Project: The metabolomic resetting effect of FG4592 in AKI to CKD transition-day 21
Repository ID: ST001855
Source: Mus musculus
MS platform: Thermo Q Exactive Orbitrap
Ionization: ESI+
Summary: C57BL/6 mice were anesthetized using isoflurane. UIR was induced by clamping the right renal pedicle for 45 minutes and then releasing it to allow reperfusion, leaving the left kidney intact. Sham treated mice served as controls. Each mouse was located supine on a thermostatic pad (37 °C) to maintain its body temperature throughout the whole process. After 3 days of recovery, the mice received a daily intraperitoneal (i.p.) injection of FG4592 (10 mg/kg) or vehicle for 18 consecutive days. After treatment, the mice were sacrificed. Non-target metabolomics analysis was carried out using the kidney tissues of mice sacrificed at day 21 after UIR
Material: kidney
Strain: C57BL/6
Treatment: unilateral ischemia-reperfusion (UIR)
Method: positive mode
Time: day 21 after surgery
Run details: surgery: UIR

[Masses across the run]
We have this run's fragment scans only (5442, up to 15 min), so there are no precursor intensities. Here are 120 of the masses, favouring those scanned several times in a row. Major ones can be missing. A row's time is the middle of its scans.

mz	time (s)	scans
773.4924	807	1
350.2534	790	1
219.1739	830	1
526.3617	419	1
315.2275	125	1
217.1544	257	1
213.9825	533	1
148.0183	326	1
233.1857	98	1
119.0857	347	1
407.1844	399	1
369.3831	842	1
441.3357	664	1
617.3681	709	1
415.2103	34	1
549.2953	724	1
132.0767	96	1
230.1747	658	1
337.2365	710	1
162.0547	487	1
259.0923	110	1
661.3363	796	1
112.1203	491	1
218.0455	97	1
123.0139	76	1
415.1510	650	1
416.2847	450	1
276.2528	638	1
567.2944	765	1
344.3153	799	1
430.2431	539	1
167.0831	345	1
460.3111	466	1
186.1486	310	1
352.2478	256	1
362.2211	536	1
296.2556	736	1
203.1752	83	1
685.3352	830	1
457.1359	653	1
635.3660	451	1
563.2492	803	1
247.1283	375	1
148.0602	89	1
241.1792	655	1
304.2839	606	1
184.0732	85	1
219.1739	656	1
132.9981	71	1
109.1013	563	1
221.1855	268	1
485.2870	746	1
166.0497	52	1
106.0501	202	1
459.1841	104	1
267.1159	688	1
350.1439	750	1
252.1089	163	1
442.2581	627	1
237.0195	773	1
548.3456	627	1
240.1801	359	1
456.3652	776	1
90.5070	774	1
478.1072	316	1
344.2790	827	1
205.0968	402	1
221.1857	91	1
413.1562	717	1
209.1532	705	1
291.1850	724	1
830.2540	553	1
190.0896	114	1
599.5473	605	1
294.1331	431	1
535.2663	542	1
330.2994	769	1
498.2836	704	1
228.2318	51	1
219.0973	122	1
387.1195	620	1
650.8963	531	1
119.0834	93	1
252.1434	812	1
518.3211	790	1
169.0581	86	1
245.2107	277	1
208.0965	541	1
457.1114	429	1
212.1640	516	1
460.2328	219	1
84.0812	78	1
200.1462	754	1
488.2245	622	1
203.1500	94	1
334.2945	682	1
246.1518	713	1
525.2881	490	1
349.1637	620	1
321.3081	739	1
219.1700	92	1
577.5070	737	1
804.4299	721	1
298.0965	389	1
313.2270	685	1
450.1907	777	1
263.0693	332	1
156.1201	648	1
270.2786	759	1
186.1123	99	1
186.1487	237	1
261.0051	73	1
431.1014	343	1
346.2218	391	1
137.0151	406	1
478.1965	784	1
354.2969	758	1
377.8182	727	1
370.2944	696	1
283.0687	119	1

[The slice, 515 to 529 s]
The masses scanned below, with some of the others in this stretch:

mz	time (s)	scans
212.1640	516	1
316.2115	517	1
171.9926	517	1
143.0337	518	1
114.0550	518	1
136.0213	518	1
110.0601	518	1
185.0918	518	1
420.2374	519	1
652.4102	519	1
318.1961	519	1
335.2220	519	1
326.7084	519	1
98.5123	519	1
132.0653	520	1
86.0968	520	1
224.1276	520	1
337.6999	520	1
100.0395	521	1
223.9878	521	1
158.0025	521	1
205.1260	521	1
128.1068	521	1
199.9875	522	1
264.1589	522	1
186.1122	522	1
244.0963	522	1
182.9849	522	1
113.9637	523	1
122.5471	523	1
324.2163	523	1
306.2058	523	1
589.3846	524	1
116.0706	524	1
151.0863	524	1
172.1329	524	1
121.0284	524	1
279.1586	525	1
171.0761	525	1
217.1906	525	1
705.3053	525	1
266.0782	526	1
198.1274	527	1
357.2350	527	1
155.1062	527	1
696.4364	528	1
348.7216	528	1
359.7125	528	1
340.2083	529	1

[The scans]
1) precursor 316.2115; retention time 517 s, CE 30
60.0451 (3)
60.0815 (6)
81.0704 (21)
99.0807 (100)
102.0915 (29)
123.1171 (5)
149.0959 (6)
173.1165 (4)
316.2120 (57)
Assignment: The ion is C16H30NO5+.
Peak formulas, by exact mass:
- 60.0815: C3H10N+
- 81.0704: C6H9+
- 99.0807: C6H11O+
- 102.0915: C5H12NO+
- 123.1171: C9H15+
- 149.0959: C10H13O+
- 316.2120: C16H30NO5+ (precursor)

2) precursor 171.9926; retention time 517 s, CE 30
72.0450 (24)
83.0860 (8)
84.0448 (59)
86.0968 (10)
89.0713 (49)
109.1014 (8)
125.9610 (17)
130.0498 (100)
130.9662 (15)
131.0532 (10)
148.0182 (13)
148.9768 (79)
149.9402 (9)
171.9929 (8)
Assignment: Unknown.

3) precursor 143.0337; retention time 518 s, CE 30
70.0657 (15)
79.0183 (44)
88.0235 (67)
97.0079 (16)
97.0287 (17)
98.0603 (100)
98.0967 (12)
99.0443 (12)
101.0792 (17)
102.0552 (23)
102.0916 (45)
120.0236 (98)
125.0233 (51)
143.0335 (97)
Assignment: Mass differences fit H2O to 125.0233, CH2O2 + H2O to 79.0183. By mass alone: 125.0233 C6H5O3+, 99.0443 C5H7O2+, 97.0287 C5H5O2+, 79.0183 C5H3O+. The spectrum may be mixed.

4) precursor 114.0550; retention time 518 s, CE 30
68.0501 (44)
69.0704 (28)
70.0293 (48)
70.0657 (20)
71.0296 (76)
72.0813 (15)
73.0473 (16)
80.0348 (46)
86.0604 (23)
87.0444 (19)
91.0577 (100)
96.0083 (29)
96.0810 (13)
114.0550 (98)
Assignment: C5H8NO2+; most likely C5H7NO2 as [M+H]+. No structure assigned. The spectrum may be mixed.

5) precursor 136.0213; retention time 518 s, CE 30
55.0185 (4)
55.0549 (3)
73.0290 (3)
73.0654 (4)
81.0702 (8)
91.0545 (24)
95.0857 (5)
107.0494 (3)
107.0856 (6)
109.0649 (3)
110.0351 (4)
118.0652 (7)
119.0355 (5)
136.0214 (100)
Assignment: Tentative composition C7H6NS+. The call may need more than this one scan. The spectrum may be mixed.

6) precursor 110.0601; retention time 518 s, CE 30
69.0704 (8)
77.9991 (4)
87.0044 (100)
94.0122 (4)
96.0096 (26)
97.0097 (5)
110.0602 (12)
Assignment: Tentative composition C6H8NO+. The call may need more than this one scan. Some main peaks are unassigned, so the spectrum may be mixed. The spectrum may be mixed.

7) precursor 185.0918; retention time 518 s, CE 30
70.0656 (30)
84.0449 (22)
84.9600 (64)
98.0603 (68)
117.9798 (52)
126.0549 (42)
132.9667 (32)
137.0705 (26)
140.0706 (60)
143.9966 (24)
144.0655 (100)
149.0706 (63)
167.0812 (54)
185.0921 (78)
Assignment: The ion is C8H13N2O3+.
Peak formulas, by exact mass:
- 70.0656: C4H8N+
- 84.0449: C4H6NO+
- 98.0603: C5H8NO+
- 126.0549: C6H8NO2+
- 137.0705: C7H9N2O+
- 140.0706: C7H10NO2+
- 144.0655: C6H10NO3+
- 149.0706: C8H9N2O+
- 167.0812: C8H11N2O2+
- 185.0921: C8H13N2O3+ (precursor)

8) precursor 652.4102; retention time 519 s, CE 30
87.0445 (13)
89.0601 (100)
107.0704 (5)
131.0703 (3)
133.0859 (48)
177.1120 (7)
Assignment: Formula C28H58O15, ion [M+NH4]+. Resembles HO-PEG14-OH (O(CCOCCOCCOCCOCCOCCOCCO)CCOCCOCCOCCOCCOCCOCCO) but not peak for peak; possibly an isomer.
Peak formulas, by exact mass:
- 87.0445: C4H7O2+
- 89.0601: C4H9O2+
- 131.0703: C6H11O3+
- 133.0859: C6H13O3+
- 177.1120: C8H17O4+

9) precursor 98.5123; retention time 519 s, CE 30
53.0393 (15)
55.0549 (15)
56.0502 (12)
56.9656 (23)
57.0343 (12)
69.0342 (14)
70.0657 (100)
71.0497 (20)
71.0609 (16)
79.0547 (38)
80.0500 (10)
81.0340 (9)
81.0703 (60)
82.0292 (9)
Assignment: Not annotated. The spectrum may be mixed.

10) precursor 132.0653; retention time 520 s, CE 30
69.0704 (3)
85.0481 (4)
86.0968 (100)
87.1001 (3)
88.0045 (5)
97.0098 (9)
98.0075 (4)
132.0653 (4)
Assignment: Tentative composition C5H10NO3+. Some main peaks are unassigned, so the spectrum may be mixed. The spectrum may be mixed.

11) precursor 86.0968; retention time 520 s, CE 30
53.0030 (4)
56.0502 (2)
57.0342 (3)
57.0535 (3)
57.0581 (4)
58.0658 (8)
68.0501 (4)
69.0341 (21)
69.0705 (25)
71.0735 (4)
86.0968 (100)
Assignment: C5H12N+; most likely C5H11N as [M+H]+. No structure assigned.

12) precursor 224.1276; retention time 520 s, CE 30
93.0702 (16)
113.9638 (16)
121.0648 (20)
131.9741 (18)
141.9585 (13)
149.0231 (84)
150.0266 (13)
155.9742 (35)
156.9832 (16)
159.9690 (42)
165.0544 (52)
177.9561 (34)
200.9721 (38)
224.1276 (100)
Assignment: Tentative composition C12H18NO3+. Some main peaks are unassigned, so the spectrum may be mixed.

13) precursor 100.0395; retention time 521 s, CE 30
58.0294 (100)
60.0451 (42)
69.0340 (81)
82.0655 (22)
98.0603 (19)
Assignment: C4H6NO2+; most likely C4H5NO2 as [M+H]+. No structure assigned. The spectrum may be mixed.
Peak formulas, by exact mass:
- 58.0294: C2H4NO+

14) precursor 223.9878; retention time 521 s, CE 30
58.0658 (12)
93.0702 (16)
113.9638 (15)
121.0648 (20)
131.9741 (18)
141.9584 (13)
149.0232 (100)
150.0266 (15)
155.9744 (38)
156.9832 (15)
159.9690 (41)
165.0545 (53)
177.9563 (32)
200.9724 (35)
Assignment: Reads as inorganic or metal-containing ion. This scan alone may not settle the call. The spectrum may be mixed.

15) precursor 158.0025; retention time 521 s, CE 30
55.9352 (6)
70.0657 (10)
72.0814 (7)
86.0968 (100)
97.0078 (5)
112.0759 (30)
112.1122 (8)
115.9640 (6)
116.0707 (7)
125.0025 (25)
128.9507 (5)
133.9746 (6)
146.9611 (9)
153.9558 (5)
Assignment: Reads as iron adduct ion (FeC5H10O2+). This scan alone may not settle the call. The spectrum may be mixed.

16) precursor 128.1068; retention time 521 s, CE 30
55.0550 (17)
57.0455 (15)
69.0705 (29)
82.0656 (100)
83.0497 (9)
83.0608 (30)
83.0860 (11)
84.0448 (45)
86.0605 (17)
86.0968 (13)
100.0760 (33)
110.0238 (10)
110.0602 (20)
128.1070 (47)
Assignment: C7H14NO+; most likely C7H13NO as [M+H]+. No structure assigned. The spectrum may be mixed.
Peak formulas, by exact mass:
- 55.0550: C4H7+
- 69.0705: C5H9+
- 82.0656: C5H8N+
- 83.0497: C5H7O+
- 83.0860: C6H11+
- 84.0448: C4H6NO+
- 86.0605: C4H8NO+
- 86.0968: C5H12N+
- 100.0760: C5H10NO+
- 128.1070: C7H14NO+ (precursor)

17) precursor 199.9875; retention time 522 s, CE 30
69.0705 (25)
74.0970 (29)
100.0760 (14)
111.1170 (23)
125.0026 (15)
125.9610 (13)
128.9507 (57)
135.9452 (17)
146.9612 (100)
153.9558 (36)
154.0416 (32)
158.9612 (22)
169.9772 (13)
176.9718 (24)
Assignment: Reads as inorganic or metal-containing ion.

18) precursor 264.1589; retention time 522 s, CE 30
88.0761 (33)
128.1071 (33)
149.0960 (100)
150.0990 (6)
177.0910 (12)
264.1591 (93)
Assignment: The ion is C15H22NO3+.
Peak formulas, by exact mass:
- 88.0761: C4H10NO+
- 128.1071: C7H14NO+
- 149.0960: C10H13O+
- 177.0910: C11H13O2+
- 264.1591: C15H22NO3+ (precursor)

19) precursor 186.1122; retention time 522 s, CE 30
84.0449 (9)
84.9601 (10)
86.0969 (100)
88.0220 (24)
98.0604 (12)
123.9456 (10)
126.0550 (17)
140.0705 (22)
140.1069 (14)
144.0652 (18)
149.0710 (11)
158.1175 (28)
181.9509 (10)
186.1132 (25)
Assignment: The ion is C9H16NO3+.
Peak formulas, by exact mass:
- 84.0449: C4H6NO+
- 86.0969: C5H12N+
- 98.0604: C5H8NO+
- 126.0550: C6H8NO2+
- 140.0705: C7H10NO2+
- 140.1069: C8H14NO+
- 144.0652: C6H10NO3+
- 158.1175: C8H16NO2+
- 186.1132: C9H16NO3+ (precursor)

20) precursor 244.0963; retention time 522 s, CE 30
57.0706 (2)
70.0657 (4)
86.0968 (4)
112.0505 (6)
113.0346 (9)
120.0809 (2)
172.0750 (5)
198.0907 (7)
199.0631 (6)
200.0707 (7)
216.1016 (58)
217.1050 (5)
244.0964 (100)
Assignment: C14H14NO3+; most likely C14H13NO3 as [M+H]+. No structure assigned.
Possible structures for C14H13NO3 [M+H]+ (probability):
- 9-(2-hydroxyethyl)carbazole-3,6-diol, OCCn1c2ccc(O)cc2c2cc(O)ccc21, p=0.21
- 9-(2-hydroxyethyl)carbazole-2,7-diol, OCCn1c2cc(O)ccc2c2ccc(O)cc21, p=0.14
- 9-(2-hydroxyethyl)carbazole-2,3-diol, OCCn1c2ccccc2c2cc(O)c(O)cc21, p=0.11
- 9-(2-hydroxyethyl)carbazole-3,4-diol, OCCn1c2ccccc2c2c(O)c(O)ccc21, p=0.05
- 9-(2-hydroxyethyl)carbazole-4,5-diol, OCCn1c2cccc(O)c2c2c(O)cccc21, p=0.03
- not listed, p=0.46
Peak formulas, by exact mass:
- 70.0657: C4H8N+
- 199.0631: C12H9NO2+•
- 200.0707: C12H10NO2+
- 216.1016: C13H14NO2+
- 244.0964: C14H14NO3+ (precursor)

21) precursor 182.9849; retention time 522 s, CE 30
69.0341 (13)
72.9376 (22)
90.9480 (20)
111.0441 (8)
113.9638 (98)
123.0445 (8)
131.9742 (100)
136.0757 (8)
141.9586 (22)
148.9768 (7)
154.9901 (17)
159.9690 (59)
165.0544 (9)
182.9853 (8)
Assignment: Reads as inorganic or metal-containing ion. This scan alone may not settle the call.

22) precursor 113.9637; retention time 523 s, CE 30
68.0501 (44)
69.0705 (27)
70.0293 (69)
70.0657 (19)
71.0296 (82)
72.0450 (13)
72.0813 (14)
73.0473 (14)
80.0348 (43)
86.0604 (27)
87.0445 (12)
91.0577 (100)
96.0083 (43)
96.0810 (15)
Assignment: No annotation. The spectrum may be mixed.

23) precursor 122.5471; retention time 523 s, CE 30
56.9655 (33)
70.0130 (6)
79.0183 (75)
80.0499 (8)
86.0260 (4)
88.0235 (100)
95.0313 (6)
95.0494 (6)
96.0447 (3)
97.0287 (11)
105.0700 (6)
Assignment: Unassigned. The spectrum may be mixed.

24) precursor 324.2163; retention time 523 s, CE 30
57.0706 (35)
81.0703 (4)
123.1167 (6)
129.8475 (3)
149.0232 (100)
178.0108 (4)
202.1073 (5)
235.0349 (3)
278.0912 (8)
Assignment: C18H30NO4+; most likely C18H26O4 as [M+NH4]+. No structure assigned.
Possible structures for C18H26O4 [M+NH4]+ (probability):
- Dipentyl phthalate, CCCCCOC(=O)c1ccccc1C(=O)OCCCCC, p=0.22
- CC(C)CCCOC(=O)c1ccccc1C(=O)OCC(C)C, p=0.09
- Monoisodecyl phthalate, CC(C)CCCCCCCOC(=O)c1ccccc1C(=O)O, p=0.07
- 1-O-hexyl 2-O-(2-methylpropyl) benzene-1,2-dicarboxylate, CCCCCCOC(=O)c1ccccc1C(=O)OCC(C)C, p=0.06
- Diisopentyl phthalate, CC(C)CCOC(=O)c1ccccc1C(=O)OCCC(C)C, p=0.05
- not listed, p=0.51
Peak formulas, by exact mass:
- 57.0706: C4H9+
- 81.0703: C6H9+
- 123.1167: C9H15+
- 149.0232: C8H5O3+
- 202.1073: C9H16NO4+

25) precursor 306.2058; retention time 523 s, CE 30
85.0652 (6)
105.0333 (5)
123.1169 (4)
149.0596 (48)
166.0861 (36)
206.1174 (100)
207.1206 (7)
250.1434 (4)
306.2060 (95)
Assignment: C18H28NO3+; most likely C18H27NO3 as [M+H]+. No structure assigned.
Possible structures for C18H27NO3 [M+H]+ (probability):
- CC1(C)CC(O)CC(C)(C)N1CCOC(=O)c1ccccc1 (in silico), p=0.20
- not listed, p=0.80
Peak formulas, by exact mass:
- 85.0652: C5H9O+
- 105.0333: C7H5O+
- 123.1169: C9H15+
- 149.0596: C9H9O2+
- 166.0861: C9H12NO2+
- 206.1174: C12H16NO2+
- 306.2060: C18H28NO3+ (precursor)

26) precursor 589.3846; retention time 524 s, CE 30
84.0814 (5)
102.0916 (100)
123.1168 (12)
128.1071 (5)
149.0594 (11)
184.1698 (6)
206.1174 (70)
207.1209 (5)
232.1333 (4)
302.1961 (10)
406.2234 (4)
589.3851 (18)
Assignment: C33H53N2O7+; most likely C33H52N2O7 as [M+H]+. No structure assigned.
Possible structures for C33H52N2O7 [M+H]+ (probability):
- CC1(C)CC(OC(=O)CCC(=O)OC2CC(C)(C)N(CCOC(=O)c3ccccc3)C(C)(C)C2)CC(C)(C)N1CCO (in silico), p=0.13
- not listed, p=0.87
Peak formulas, by exact mass:
- 84.0814: C5H10N+
- 102.0916: C5H12NO+
- 123.1168: C9H15+
- 128.1071: C7H14NO+
- 149.0594: C9H9O2+
- 184.1698: C11H22NO+
- 206.1174: C12H16NO2+
- 232.1333: C14H18NO2+
- 302.1961: C15H28NO5+
- 406.2234: C22H32NO6+
- 589.3851: C33H53N2O7+ (precursor)

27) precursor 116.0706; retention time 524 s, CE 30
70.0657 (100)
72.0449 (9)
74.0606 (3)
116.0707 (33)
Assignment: Likely Proline, O=C(O)C1CCCN1 (C5H9NO2, [M+H]+). Class: Carboxylic acids and derivatives.
Possible structures for C5H9NO2 [M+H]+ (probability):
- Proline, O=C(O)C1CCCN1, p=0.80
- not listed, p=0.20
Peak formulas, by exact mass:
- 70.0657: C4H8N+ pyrrolinium (proline/pyrrolidine immonium)
- 72.0449: C3H6NO+
- 116.0707: C5H10NO2+ (precursor)

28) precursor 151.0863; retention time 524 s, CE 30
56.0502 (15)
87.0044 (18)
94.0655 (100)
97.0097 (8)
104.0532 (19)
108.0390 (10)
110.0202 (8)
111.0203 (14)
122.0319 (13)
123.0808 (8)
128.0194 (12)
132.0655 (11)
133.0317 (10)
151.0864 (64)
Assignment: C8H11N2O+; most likely C8H10N2O as [M+H]+. No structure assigned. The spectrum may be mixed.
Possible structures for C8H10N2O [M+H]+ (probability):
- 2-Aminoacetanilide, NCC(=O)Nc1ccccc1, p=0.10
- not listed, p=0.90
Peak formulas, by exact mass:
- 56.0502: C3H6N+
- 94.0655: C6H8N+
- 151.0864: C8H11N2O+ (precursor)

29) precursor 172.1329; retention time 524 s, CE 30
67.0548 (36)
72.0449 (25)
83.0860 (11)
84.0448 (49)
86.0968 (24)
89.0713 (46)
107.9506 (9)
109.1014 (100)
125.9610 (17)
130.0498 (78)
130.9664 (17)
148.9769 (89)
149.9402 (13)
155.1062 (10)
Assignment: C9H18NO2+; most likely C9H17NO2 as [M+H]+. No structure assigned. The spectrum may be mixed.

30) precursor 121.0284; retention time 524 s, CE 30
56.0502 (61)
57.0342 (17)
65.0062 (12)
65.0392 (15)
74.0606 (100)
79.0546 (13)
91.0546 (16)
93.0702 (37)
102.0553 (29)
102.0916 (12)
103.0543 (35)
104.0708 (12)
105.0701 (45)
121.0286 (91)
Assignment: Tentative composition C7H5O2+. The call may need more than this one scan.

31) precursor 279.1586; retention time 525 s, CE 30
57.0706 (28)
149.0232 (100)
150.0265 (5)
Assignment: Tentatively Dibutyl phthalate, CCCCOC(=O)c1ccccc1C(=O)OCCCC or a related isomer (C16H22O4, [M+H]+).
Peak formulas, by exact mass:
- 57.0706: C4H9+
- 149.0232: C8H5O3+

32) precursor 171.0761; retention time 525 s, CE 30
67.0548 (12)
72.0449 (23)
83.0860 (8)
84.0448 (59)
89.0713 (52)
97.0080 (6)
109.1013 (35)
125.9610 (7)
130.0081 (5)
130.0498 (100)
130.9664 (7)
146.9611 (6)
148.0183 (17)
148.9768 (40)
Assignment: [M+H-H2O]+ of C7H12N2O4; best candidate, uncertain: Aceglutamide, CC(=O)NC(CCC(N)=O)C(=O)O. The spectrum may be mixed.
Possible structures for C7H12N2O4 [M+H-H2O]+ (probability):
- Aceglutamide, CC(=O)NC(CCC(N)=O)C(=O)O, p=0.55
- not listed, p=0.45
Peak formulas, by exact mass:
- 67.0548: C5H7+
- 72.0449: C3H6NO+
- 83.0860: C6H11+
- 84.0448: C4H6NO+
- 89.0713: C3H9N2O+
- 130.0498: C5H8NO3+

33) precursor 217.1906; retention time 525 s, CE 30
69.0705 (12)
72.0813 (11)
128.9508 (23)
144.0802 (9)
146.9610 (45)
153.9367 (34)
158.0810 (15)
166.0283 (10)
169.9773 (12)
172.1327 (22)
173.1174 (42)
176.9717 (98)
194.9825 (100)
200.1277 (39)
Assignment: Tentative composition C11H25N2O2+. Another ion of the same compound would help confirm this. Some main peaks are unassigned, so the spectrum may be mixed.

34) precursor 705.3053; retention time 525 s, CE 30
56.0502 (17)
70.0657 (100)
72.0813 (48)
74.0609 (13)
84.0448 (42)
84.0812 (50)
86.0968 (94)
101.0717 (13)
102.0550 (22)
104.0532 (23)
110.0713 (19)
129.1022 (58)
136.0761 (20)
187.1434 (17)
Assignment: By mass alone: 136.0761 C8H10NO+, 129.1022 C6H13N2O+, 110.0713 C5H8N3+, 102.0550 C4H8NO2+, 101.0717 C4H9N2O+, 86.0968 C5H12N+, 84.0812 C5H10N+, 84.0448 C4H6NO+, 72.0813 C4H10N+, 70.0657 C4H8N+. Formula candidates: C23H53N4O18S+, score 0.25. The spectrum may be mixed.

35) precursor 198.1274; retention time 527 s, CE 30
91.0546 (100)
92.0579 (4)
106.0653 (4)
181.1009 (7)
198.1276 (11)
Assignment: The ion is C14H16N+. Class: Benzene and substituted derivatives.
Peak formulas, by exact mass:
- 91.0546: C7H7+
- 181.1009: C14H13+
- 198.1276: C14H16N+ (precursor)

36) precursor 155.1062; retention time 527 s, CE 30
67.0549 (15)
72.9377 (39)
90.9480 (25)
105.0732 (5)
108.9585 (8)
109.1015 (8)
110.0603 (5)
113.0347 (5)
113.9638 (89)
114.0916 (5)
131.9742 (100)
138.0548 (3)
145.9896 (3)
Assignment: Appears at about the same time as scan 29, and together they fit one molecule, C9H17NO2, as [M+H]+ there and [M+H-NH3]+ here. The ion is then C9H15O2+.

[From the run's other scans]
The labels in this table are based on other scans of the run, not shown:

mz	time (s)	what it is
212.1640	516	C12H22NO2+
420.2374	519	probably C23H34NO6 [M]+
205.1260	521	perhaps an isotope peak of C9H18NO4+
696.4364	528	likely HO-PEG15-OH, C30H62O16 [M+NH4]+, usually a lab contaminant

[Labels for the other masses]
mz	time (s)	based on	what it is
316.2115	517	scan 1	C16H30NO5+
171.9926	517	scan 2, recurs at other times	unassigned (perhaps background, or a peak's tail)
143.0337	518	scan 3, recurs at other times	unassigned (perhaps background, or a peak's tail)
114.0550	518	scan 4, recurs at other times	probably C5H7NO2 [M+H]+ (the spectrum may be mixed) (perhaps background, or a peak's tail)
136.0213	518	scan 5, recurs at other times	tentatively C7H6NS+ (the spectrum may be mixed) (perhaps background, or a peak's tail)
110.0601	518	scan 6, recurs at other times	tentatively C6H8NO+ (the spectrum may be mixed) (perhaps background, or a peak's tail)
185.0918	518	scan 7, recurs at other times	C8H13N2O3+ (perhaps background, or a peak's tail)
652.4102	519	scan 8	tentatively HO-PEG14-OH or an isomer, C28H58O15 [M+NH4]+, usually a lab contaminant
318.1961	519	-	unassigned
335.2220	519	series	probably an ethoxylated polymer, in a series with steps of C2H4O
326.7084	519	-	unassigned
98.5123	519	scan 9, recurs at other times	unassigned (perhaps background, or a peak's tail)
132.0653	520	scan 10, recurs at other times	tentatively C5H10NO3+ (the spectrum may be mixed) (perhaps background, or a peak's tail)
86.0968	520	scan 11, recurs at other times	probably C5H11N [M+H]+ (perhaps background, or a peak's tail)
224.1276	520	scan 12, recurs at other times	tentatively C12H18NO3+ (the spectrum may be mixed) (perhaps background, or a peak's tail)
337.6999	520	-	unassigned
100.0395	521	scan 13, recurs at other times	probably C4H5NO2 [M+H]+ (the spectrum may be mixed) (perhaps background, or a peak's tail)
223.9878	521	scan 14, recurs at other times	probably an inorganic or metal-containing ion (perhaps background, or a peak's tail)
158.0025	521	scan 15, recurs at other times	probably an iron adduct ion (perhaps background, or a peak's tail)
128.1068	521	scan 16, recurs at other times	probably C7H13NO [M+H]+ (the spectrum may be mixed) (perhaps background, or a peak's tail)
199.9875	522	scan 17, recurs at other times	probably an inorganic or metal-containing ion (perhaps background, or a peak's tail)
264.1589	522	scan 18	C15H22NO3+
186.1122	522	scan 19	C9H16NO3+
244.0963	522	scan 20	probably C14H13NO3 [M+H]+
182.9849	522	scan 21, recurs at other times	probably an inorganic or metal-containing ion (perhaps background, or a peak's tail)
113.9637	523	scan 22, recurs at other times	unassigned (perhaps background, or a peak's tail)
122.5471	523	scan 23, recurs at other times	unassigned (perhaps background, or a peak's tail)
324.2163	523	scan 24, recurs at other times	probably C18H26O4 [M+NH4]+ (perhaps background, or a peak's tail)
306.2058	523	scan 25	probably C18H27NO3 [M+H]+
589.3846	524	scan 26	probably C33H52N2O7 [M+H]+
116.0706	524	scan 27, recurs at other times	likely Proline, C5H9NO2 [M+H]+ (perhaps background, or a peak's tail)
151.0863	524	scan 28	probably C8H10N2O [M+H]+ (the spectrum may be mixed)
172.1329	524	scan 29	probably C9H17NO2 [M+H]+ (the spectrum may be mixed)
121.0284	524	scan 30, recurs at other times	tentatively C7H5O2+ (perhaps background, or a peak's tail)
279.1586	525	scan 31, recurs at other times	tentatively Dibutyl phthalate or an isomer, C16H22O4 [M+H]+, usually a lab contaminant (perhaps background, or a peak's tail)
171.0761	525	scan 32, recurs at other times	tentatively Aceglutamide, C7H12N2O4 [M+H-H2O]+ (the spectrum may be mixed) (perhaps background, or a peak's tail)
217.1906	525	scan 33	tentatively C11H25N2O2+ (the spectrum may be mixed)
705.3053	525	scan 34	unassigned
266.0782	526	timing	probably [M+Na]+ of the molecule that gives 244.0963 (C14H13NO3)
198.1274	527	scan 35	C14H16N+
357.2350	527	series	probably an ethoxylated polymer, in a series with steps of C2H4O
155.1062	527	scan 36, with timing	probably [M+H-NH3]+ of the molecule that gives 172.1329 (C9H17NO2)
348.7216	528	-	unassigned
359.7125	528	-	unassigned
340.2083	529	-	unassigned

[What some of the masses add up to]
- At 522 s, 2 masses probably come from one molecule, C14H13NO3: 244.0963 [M+H]+ and 266.0782 [M+Na]+.
- At 524 s, 2 masses probably come from one molecule, C9H17NO2: 172.1329 [M+H]+ and 155.1062 [M+H-NH3]+.